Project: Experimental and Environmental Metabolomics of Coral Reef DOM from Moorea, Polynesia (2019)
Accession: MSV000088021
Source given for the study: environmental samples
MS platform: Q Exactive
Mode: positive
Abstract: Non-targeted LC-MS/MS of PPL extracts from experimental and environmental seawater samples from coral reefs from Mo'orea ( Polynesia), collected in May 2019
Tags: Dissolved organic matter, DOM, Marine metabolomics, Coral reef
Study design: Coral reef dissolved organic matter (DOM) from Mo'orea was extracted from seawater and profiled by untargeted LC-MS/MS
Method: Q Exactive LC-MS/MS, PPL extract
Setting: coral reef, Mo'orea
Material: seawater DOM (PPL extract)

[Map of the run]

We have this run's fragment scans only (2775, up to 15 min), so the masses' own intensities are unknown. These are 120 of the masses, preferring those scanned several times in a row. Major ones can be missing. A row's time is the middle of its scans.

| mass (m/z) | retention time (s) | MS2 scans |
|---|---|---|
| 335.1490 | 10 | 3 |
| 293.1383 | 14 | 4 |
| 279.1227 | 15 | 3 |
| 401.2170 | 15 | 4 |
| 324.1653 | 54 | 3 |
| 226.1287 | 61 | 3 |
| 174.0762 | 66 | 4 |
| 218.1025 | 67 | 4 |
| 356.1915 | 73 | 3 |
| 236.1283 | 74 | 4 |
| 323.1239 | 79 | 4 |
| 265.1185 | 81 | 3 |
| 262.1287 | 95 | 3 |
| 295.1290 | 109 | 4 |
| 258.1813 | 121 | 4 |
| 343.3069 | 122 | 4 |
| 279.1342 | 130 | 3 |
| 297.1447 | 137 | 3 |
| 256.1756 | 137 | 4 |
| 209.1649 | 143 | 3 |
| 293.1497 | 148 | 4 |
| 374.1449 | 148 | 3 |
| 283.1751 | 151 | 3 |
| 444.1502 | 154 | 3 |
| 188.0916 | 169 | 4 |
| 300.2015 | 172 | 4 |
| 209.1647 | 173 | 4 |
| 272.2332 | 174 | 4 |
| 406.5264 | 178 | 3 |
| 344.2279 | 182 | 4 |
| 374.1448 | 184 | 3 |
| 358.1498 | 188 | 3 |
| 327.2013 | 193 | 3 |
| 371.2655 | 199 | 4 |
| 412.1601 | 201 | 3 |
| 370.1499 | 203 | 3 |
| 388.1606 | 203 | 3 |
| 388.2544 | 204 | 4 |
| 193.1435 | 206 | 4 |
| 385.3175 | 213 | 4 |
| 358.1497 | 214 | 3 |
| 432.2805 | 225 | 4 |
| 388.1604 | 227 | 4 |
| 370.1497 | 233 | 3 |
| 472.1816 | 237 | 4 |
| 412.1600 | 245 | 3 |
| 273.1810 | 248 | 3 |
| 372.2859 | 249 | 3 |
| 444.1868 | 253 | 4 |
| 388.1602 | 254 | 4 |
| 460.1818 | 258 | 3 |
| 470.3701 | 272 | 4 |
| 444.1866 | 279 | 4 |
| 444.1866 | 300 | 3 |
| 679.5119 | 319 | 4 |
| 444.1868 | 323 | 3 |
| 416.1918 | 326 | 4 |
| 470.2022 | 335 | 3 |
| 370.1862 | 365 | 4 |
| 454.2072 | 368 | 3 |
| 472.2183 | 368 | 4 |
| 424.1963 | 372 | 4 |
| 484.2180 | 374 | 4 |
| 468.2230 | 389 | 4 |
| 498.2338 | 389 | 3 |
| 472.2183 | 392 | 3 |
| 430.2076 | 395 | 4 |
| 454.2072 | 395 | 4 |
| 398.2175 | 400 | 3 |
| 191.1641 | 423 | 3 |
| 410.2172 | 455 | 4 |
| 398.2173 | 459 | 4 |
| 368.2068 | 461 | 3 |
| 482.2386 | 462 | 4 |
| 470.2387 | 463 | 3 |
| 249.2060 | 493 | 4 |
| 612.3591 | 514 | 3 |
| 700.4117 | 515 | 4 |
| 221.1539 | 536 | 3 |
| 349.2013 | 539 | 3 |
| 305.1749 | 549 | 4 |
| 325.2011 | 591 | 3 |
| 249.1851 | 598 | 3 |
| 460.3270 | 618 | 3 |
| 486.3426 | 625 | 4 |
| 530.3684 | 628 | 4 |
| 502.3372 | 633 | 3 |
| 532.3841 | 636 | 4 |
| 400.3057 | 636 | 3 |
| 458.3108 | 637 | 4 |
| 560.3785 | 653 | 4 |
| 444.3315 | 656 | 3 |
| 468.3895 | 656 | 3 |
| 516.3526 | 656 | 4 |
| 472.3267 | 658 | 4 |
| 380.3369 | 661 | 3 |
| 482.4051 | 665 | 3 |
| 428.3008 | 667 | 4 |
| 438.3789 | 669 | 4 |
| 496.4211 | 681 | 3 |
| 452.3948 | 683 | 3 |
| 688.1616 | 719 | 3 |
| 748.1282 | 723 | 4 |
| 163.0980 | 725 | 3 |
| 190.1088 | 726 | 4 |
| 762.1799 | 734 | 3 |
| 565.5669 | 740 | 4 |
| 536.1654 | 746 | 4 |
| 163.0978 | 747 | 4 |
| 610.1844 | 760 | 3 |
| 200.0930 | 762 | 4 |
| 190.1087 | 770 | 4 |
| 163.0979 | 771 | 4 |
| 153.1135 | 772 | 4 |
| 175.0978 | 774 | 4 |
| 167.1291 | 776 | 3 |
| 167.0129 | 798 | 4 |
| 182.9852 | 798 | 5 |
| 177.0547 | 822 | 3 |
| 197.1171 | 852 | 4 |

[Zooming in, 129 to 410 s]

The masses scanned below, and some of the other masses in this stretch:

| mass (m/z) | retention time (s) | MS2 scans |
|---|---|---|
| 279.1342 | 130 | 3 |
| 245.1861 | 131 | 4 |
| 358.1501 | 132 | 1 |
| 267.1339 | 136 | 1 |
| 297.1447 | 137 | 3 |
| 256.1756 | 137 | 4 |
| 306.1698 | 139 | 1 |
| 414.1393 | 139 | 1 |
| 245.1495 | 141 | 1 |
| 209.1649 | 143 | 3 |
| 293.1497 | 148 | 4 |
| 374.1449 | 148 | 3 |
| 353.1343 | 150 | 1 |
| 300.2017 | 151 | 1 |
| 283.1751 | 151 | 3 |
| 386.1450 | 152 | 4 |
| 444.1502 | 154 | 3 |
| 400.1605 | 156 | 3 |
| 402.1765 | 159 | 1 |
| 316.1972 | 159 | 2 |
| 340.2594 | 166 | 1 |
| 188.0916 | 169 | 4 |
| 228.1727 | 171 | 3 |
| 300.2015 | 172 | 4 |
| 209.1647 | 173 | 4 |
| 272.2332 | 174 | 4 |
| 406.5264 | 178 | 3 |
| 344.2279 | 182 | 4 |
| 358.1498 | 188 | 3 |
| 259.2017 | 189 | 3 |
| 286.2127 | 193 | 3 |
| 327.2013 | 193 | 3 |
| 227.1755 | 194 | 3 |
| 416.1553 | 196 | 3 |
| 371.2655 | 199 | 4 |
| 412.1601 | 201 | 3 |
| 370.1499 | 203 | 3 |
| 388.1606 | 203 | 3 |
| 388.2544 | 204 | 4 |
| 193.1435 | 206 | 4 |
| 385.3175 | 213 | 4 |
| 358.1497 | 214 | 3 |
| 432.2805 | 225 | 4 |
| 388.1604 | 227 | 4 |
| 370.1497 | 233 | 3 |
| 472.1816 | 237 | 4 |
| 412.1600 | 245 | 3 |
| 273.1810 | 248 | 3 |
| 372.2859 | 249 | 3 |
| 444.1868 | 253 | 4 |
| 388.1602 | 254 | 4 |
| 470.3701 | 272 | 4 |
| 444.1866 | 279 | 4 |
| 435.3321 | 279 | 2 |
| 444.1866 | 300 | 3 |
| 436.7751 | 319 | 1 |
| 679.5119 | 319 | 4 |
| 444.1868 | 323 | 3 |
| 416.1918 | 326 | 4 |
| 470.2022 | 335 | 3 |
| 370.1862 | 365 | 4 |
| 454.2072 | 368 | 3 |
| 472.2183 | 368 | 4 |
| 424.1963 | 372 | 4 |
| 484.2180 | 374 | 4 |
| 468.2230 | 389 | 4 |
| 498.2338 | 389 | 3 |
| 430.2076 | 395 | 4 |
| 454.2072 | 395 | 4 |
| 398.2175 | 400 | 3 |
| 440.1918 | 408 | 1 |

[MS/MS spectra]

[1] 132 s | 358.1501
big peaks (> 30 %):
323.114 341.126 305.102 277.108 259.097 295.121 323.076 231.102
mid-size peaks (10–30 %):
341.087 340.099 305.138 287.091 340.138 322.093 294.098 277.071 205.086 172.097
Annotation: Neutral losses: H2O + NH3 to 323.114. Assigned product ions: 305.102 C16H17O6+, 277.108 C15H17O5+, 259.097 C15H15O4+, 231.102 C14H15O3+. The ion is C16H24NO8+. Estimated probability 1.00.

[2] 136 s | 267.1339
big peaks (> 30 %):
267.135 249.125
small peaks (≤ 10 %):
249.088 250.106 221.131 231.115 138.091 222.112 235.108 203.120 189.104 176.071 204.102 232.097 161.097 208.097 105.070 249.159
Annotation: Neutral losses: CH3NO to 222.112, C5H7NO3 to 138.091. Fragments: 235.108 C12H15N2O3+, 232.097 C13H14NO3+, 222.112 C12H16NO3+, 204.102 C12H14NO2+, 176.071 C10H10NO2+, 138.091 C8H12NO+. The ion is C13H19N2O4+.

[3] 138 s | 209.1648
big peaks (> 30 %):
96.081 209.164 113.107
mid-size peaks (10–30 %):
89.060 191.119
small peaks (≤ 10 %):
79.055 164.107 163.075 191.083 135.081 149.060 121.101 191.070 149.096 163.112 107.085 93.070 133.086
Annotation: Tentative composition C12H21N2O+. A better scan would help confirm this. Estimated probability 0.87.

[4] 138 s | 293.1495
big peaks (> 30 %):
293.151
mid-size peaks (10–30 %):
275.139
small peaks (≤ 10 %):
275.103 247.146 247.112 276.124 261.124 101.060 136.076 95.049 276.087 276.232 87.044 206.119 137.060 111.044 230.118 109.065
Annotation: Neutral losses: NH3 to 276.124, H2O to 275.139, CH4O to 261.124. Assigned ions: 276.124 C15H18NO4+, 275.139 C15H19N2O3+, 261.124 C14H17N2O3+, 136.076 C8H10NO+, 101.060 C5H9O2+, 95.049 C6H7O+. Likely formula C15H20N2O4 ([M+H]+, ion C15H21N2O4+). Estimated probability 0.74.

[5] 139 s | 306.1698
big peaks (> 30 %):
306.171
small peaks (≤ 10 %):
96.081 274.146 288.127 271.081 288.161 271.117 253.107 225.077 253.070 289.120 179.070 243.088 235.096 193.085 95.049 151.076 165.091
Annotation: Likely formula C17H23NO4 ([M+H]+, ion C17H24NO4+). A better scan would help confirm this. Estimated probability 0.71.

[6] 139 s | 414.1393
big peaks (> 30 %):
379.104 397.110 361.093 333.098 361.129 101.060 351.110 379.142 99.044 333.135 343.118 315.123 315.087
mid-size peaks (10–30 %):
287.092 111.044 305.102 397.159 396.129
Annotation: Neutral losses: H2O to 396.129. Fragment formulas: 361.093 C18H17O8+, 333.098 C17H17O7+, 101.060 C5H9O2+. The ion is C18H24NO10+. Estimated probability 0.96.

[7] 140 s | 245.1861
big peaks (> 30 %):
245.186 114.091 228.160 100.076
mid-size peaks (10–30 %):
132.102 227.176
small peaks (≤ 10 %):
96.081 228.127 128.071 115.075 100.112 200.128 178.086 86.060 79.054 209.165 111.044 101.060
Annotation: Neutral losses: NH3 to 228.160, H2O to 227.176. Fragments: 228.160 C12H22NO3+, 114.091 C6H12NO+, 100.076 C5H10NO+. [M+H]+ of C12H24N2O3; a weak lead is N-(6-aminohexanoyl)-6-aminohexanoic acid, NCCCCCC(=O)NCCCCCC(=O)O or something close to it. Estimated probability 0.51.
Possible structures for C12H24N2O3 [M+H]+ (probability):
- 0.37 N-(6-aminohexanoyl)-6-aminohexanoic acid, NCCCCCC(=O)NCCCCCC(=O)O
- 0.63 none of these

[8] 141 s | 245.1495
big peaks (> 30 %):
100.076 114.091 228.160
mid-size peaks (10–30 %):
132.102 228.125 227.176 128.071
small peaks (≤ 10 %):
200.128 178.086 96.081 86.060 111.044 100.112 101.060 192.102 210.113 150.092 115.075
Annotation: Assigned ions: 132.102 C6H14NO2+, 114.091 C6H12NO+, 100.076 C5H10NO+. Likely formula C11H20N2O4 ([M+H]+, ion C11H21N2O4+). Estimated probability 0.73.

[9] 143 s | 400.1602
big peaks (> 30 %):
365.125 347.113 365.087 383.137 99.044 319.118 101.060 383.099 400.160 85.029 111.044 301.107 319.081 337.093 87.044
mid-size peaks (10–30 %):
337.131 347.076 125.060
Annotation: Fragment formulas: 347.113 C18H19O7+, 319.118 C17H19O6+, 101.060 C5H9O2+, 99.044 C5H7O2+. Likely formula C18H22O9 ([M+NH4]+, ion C18H26NO9+). Estimated probability 0.99.

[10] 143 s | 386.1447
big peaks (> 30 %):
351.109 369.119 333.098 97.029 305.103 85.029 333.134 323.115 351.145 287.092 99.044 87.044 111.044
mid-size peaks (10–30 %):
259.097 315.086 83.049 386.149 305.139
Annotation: Neutral losses: NH3 to 369.119. Peaks explained: 369.119 C17H21O9+, 333.098 C17H17O7+, 97.029 C5H5O2+. The ion is C17H24NO9+. Estimated probability 1.00.

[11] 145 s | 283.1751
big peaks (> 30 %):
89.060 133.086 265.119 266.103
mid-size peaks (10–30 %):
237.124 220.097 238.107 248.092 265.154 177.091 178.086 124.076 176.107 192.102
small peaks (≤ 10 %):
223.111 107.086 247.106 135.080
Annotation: Fragments with one fitting formula: 133.086 C6H13O3+, 124.076 C7H10NO+, 89.060 C4H9O2+.

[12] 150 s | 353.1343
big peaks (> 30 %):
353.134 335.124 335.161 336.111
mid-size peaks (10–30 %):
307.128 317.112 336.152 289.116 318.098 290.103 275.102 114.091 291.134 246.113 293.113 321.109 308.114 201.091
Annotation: Neutral losses: H2O to 335.124, H2O + NH3 to 318.098, CH2O2 to 307.128, C2H4O2 to 293.113. Assigned product ions: 335.124 C16H19N2O6+, 318.098 C16H16NO6+, 290.103 C15H16NO5+, 114.091 C6H12NO+. Tentative composition C16H21N2O7+. Estimated probability 0.81.

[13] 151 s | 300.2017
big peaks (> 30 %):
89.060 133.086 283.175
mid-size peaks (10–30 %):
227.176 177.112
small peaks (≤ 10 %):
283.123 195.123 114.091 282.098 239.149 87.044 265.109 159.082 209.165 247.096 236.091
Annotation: Fragment formulas: 133.086 C6H13O3+, 89.060 C4H9O2+. Best structure, with high confidence: Hexaethylene glycol, OCCOCCOCCOCCOCCOCCO (C12H26O7, [M+NH4]+). Estimated probability 0.93. Class: Organooxygen compounds.
Possible structures for C12H26O7 [M+NH4]+ (probability):
- 0.93 Hexaethylene glycol, OCCOCCOCCOCCOCCOCCO
- 0.07 none of these

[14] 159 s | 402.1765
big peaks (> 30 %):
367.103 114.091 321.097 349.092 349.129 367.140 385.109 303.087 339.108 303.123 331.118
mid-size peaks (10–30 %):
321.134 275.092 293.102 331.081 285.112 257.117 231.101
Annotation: Neutral losses: H2O + NH3 to 367.140. The ion is C18H28NO9+. Estimated probability 0.99.

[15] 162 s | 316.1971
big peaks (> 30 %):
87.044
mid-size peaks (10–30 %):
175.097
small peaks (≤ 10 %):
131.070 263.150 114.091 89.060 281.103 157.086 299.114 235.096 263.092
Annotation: Assigned ions: 263.150 C12H23O6+, 131.070 C6H11O3+, 87.044 C4H7O2+. Tentative composition C12H30NO8+. Estimated probability 0.66.

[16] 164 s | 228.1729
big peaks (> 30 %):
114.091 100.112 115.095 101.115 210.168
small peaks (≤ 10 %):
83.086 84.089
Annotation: Fragments with one fitting formula: 100.112 C6H14N+.

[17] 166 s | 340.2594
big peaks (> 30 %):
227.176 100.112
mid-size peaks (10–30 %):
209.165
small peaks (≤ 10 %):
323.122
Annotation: Assigned ions: 227.176 C12H23N2O2+, 209.165 C12H21N2O+, 100.112 C6H14N+. Tentative composition C18H34N3O3+. Estimated probability 0.64.
Possible structures for C18H33N3O3 [M+H]+ (probability):
- 0.11 O=C1CCCCCNC(=O)CCCCC(=O)NCCCCCCN1 (in silico)
- 0.09 O=C1CCCCCNC(=O)CCCCCNC(=O)CCCCCN1
- 0.80 none of these

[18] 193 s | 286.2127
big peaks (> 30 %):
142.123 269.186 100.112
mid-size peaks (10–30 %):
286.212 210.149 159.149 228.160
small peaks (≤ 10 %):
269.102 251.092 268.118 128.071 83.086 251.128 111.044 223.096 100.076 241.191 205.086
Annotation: Peaks explained: 269.186 C14H25N2O3+, 142.123 C8H16NO+. Likely formula C14H27N3O3 ([M+H]+, ion C14H28N3O3+). Estimated probability 0.85.

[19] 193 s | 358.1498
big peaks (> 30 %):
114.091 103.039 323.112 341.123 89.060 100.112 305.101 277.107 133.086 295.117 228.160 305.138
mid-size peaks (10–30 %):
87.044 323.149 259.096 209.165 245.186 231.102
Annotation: Fragment formulas: 341.123 C16H21O8+, 323.112 C16H19O7+, 103.039 C4H7O3+. The ion is C16H24NO8+. Estimated probability 1.00.

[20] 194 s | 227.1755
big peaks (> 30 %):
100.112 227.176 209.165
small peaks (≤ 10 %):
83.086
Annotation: Assigned product ions: 209.165 C12H21N2O+, 100.112 C6H14N+, 83.086 C6H11+. The ion is C12H23N2O2+. Possibly formed in the source. Estimated probability 1.00.

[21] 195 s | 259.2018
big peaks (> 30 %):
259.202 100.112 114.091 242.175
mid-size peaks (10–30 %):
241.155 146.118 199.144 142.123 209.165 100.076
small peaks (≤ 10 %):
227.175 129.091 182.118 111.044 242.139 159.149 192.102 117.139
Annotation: Fragment formulas: 242.175 C13H24NO3+, 199.144 C10H19N2O2+, 146.118 C7H16NO2+, 142.123 C8H16NO+, 114.091 C6H12NO+, 100.112 C6H14N+. Likely formula C13H26N2O3 ([M+H]+, ion C13H27N2O3+). Estimated probability 0.95.

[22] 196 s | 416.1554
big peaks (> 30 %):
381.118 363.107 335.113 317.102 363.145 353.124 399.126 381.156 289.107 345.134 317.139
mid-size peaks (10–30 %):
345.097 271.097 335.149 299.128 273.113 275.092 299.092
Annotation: Fragment formulas: 381.118 C18H21O9+, 363.107 C18H19O8+, 335.113 C17H19O7+. Likely formula C18H22O10 ([M+NH4]+, ion C18H26NO10+). Estimated probability 0.99.

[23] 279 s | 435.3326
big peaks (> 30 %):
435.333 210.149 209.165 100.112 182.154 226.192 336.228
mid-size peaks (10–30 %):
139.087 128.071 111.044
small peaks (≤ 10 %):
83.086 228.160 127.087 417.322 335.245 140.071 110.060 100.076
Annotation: Peaks explained: 210.149 C12H20NO2+, 209.165 C12H21N2O+, 100.112 C6H14N+. Likely formula C24H42N4O3 ([M+H]+, ion C24H43N4O3+). Estimated probability 0.74.

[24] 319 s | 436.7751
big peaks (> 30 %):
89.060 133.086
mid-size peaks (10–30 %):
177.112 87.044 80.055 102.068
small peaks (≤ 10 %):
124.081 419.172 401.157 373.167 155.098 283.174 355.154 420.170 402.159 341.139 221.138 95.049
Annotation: Fragments with one fitting formula: 133.086 C6H13O3+, 89.060 C4H9O2+, 87.044 C4H7O2+.

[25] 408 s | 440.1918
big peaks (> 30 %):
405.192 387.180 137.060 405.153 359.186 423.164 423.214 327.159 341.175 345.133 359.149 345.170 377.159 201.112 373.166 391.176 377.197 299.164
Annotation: Likely formula C21H26O9 ([M+NH4]+, ion C21H30NO9+). Estimated probability 0.89.

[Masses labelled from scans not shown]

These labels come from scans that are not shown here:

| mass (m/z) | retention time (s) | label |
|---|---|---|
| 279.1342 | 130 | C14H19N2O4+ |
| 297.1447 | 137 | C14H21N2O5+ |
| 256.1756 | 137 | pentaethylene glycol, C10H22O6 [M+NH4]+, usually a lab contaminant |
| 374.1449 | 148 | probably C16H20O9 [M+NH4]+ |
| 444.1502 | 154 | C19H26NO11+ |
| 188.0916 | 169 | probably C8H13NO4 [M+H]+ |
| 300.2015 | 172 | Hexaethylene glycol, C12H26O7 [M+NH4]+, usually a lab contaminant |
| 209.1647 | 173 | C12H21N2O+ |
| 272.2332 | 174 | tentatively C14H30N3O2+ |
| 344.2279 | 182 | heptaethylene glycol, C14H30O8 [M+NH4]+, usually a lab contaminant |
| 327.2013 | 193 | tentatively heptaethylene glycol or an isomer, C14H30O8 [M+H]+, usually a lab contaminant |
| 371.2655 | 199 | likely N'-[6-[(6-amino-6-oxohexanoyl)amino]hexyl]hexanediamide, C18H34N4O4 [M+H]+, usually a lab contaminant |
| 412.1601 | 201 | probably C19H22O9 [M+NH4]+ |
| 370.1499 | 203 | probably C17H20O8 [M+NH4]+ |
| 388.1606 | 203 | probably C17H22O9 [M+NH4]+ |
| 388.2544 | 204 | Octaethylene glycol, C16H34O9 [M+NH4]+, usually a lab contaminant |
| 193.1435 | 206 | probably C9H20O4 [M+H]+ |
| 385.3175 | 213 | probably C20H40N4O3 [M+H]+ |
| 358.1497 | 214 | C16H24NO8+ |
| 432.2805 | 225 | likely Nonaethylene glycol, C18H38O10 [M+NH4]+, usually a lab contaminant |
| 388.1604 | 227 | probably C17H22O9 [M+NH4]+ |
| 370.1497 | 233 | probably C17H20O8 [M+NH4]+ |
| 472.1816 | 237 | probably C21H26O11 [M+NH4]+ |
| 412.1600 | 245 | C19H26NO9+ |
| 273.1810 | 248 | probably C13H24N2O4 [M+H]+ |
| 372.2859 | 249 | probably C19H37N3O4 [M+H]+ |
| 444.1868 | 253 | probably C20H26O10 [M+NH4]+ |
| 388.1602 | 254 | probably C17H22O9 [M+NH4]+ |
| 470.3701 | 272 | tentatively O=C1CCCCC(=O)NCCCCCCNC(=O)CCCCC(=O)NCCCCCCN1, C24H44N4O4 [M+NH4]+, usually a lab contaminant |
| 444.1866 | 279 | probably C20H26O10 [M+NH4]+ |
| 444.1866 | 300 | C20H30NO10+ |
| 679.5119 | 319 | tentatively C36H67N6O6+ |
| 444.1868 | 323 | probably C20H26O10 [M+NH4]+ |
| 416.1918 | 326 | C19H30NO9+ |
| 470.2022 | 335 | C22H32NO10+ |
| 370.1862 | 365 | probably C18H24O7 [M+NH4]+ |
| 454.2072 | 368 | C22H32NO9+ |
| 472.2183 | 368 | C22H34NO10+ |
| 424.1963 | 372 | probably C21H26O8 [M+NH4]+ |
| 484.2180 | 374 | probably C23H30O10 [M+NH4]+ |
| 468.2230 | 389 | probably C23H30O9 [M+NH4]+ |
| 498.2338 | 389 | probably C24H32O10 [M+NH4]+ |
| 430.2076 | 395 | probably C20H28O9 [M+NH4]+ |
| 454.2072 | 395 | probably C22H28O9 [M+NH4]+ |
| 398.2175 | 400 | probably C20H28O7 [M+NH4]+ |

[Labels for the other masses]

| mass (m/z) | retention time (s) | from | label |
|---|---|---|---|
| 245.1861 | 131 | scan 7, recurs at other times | tentatively N-(6-aminohexanoyl)-6-aminohexanoic acid or an isomer, C12H24N2O3 [M+H]+, usually a lab contaminant (perhaps background, or a peak's tail) |
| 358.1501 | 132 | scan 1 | C16H24NO8+ |
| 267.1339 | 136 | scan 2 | probably C13H19N2O4+ |
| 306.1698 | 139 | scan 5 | probably C17H23NO4 [M+H]+ |
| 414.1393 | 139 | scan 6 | C18H24NO10+ |
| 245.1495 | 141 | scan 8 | probably C11H20N2O4 [M+H]+ |
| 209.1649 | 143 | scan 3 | tentatively C12H21N2O+ |
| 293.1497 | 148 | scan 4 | probably C15H20N2O4 [M+H]+ |
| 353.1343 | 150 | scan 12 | tentatively C16H21N2O7+ |
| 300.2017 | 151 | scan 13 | Hexaethylene glycol, C12H26O7 [M+NH4]+, usually a lab contaminant |
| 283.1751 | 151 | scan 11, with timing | probably [M+H]+ of the molecule that gives 300.2017 (Hexaethylene glycol), usually a lab contaminant |
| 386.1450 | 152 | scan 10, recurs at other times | C17H24NO9+ (perhaps background, or a peak's tail) |
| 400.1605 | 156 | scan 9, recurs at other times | probably C18H22O9 [M+NH4]+ (perhaps background, or a peak's tail) |
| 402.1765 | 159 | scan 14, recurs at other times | C18H28NO9+ (perhaps background, or a peak's tail) |
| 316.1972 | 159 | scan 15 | tentatively C12H30NO8+, in a PEG-type series, so probably a contaminant |
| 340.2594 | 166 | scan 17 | tentatively C18H34N3O3+ |
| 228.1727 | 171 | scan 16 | unassigned |
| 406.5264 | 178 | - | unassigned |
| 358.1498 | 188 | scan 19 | C16H24NO8+ |
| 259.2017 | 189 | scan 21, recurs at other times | probably C13H26N2O3 [M+H]+ (perhaps background, or a peak's tail) |
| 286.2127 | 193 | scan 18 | probably C14H27N3O3 [M+H]+ |
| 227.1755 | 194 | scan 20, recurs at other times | C12H23N2O2+ (perhaps background, or a peak's tail) |
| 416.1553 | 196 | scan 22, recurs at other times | probably C18H22O10 [M+NH4]+ (perhaps background, or a peak's tail) |
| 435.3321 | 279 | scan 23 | probably C24H42N4O3 [M+H]+ |
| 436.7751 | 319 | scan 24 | unassigned |
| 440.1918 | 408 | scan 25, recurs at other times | probably C21H26O9 [M+NH4]+ (perhaps background, or a peak's tail) |

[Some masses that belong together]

- At 151 s, 2 masses probably come from one molecule, Hexaethylene glycol (C12H26O7), usually a lab contaminant: 300.2017 [M+NH4]+ and 283.1751 [M+H]+.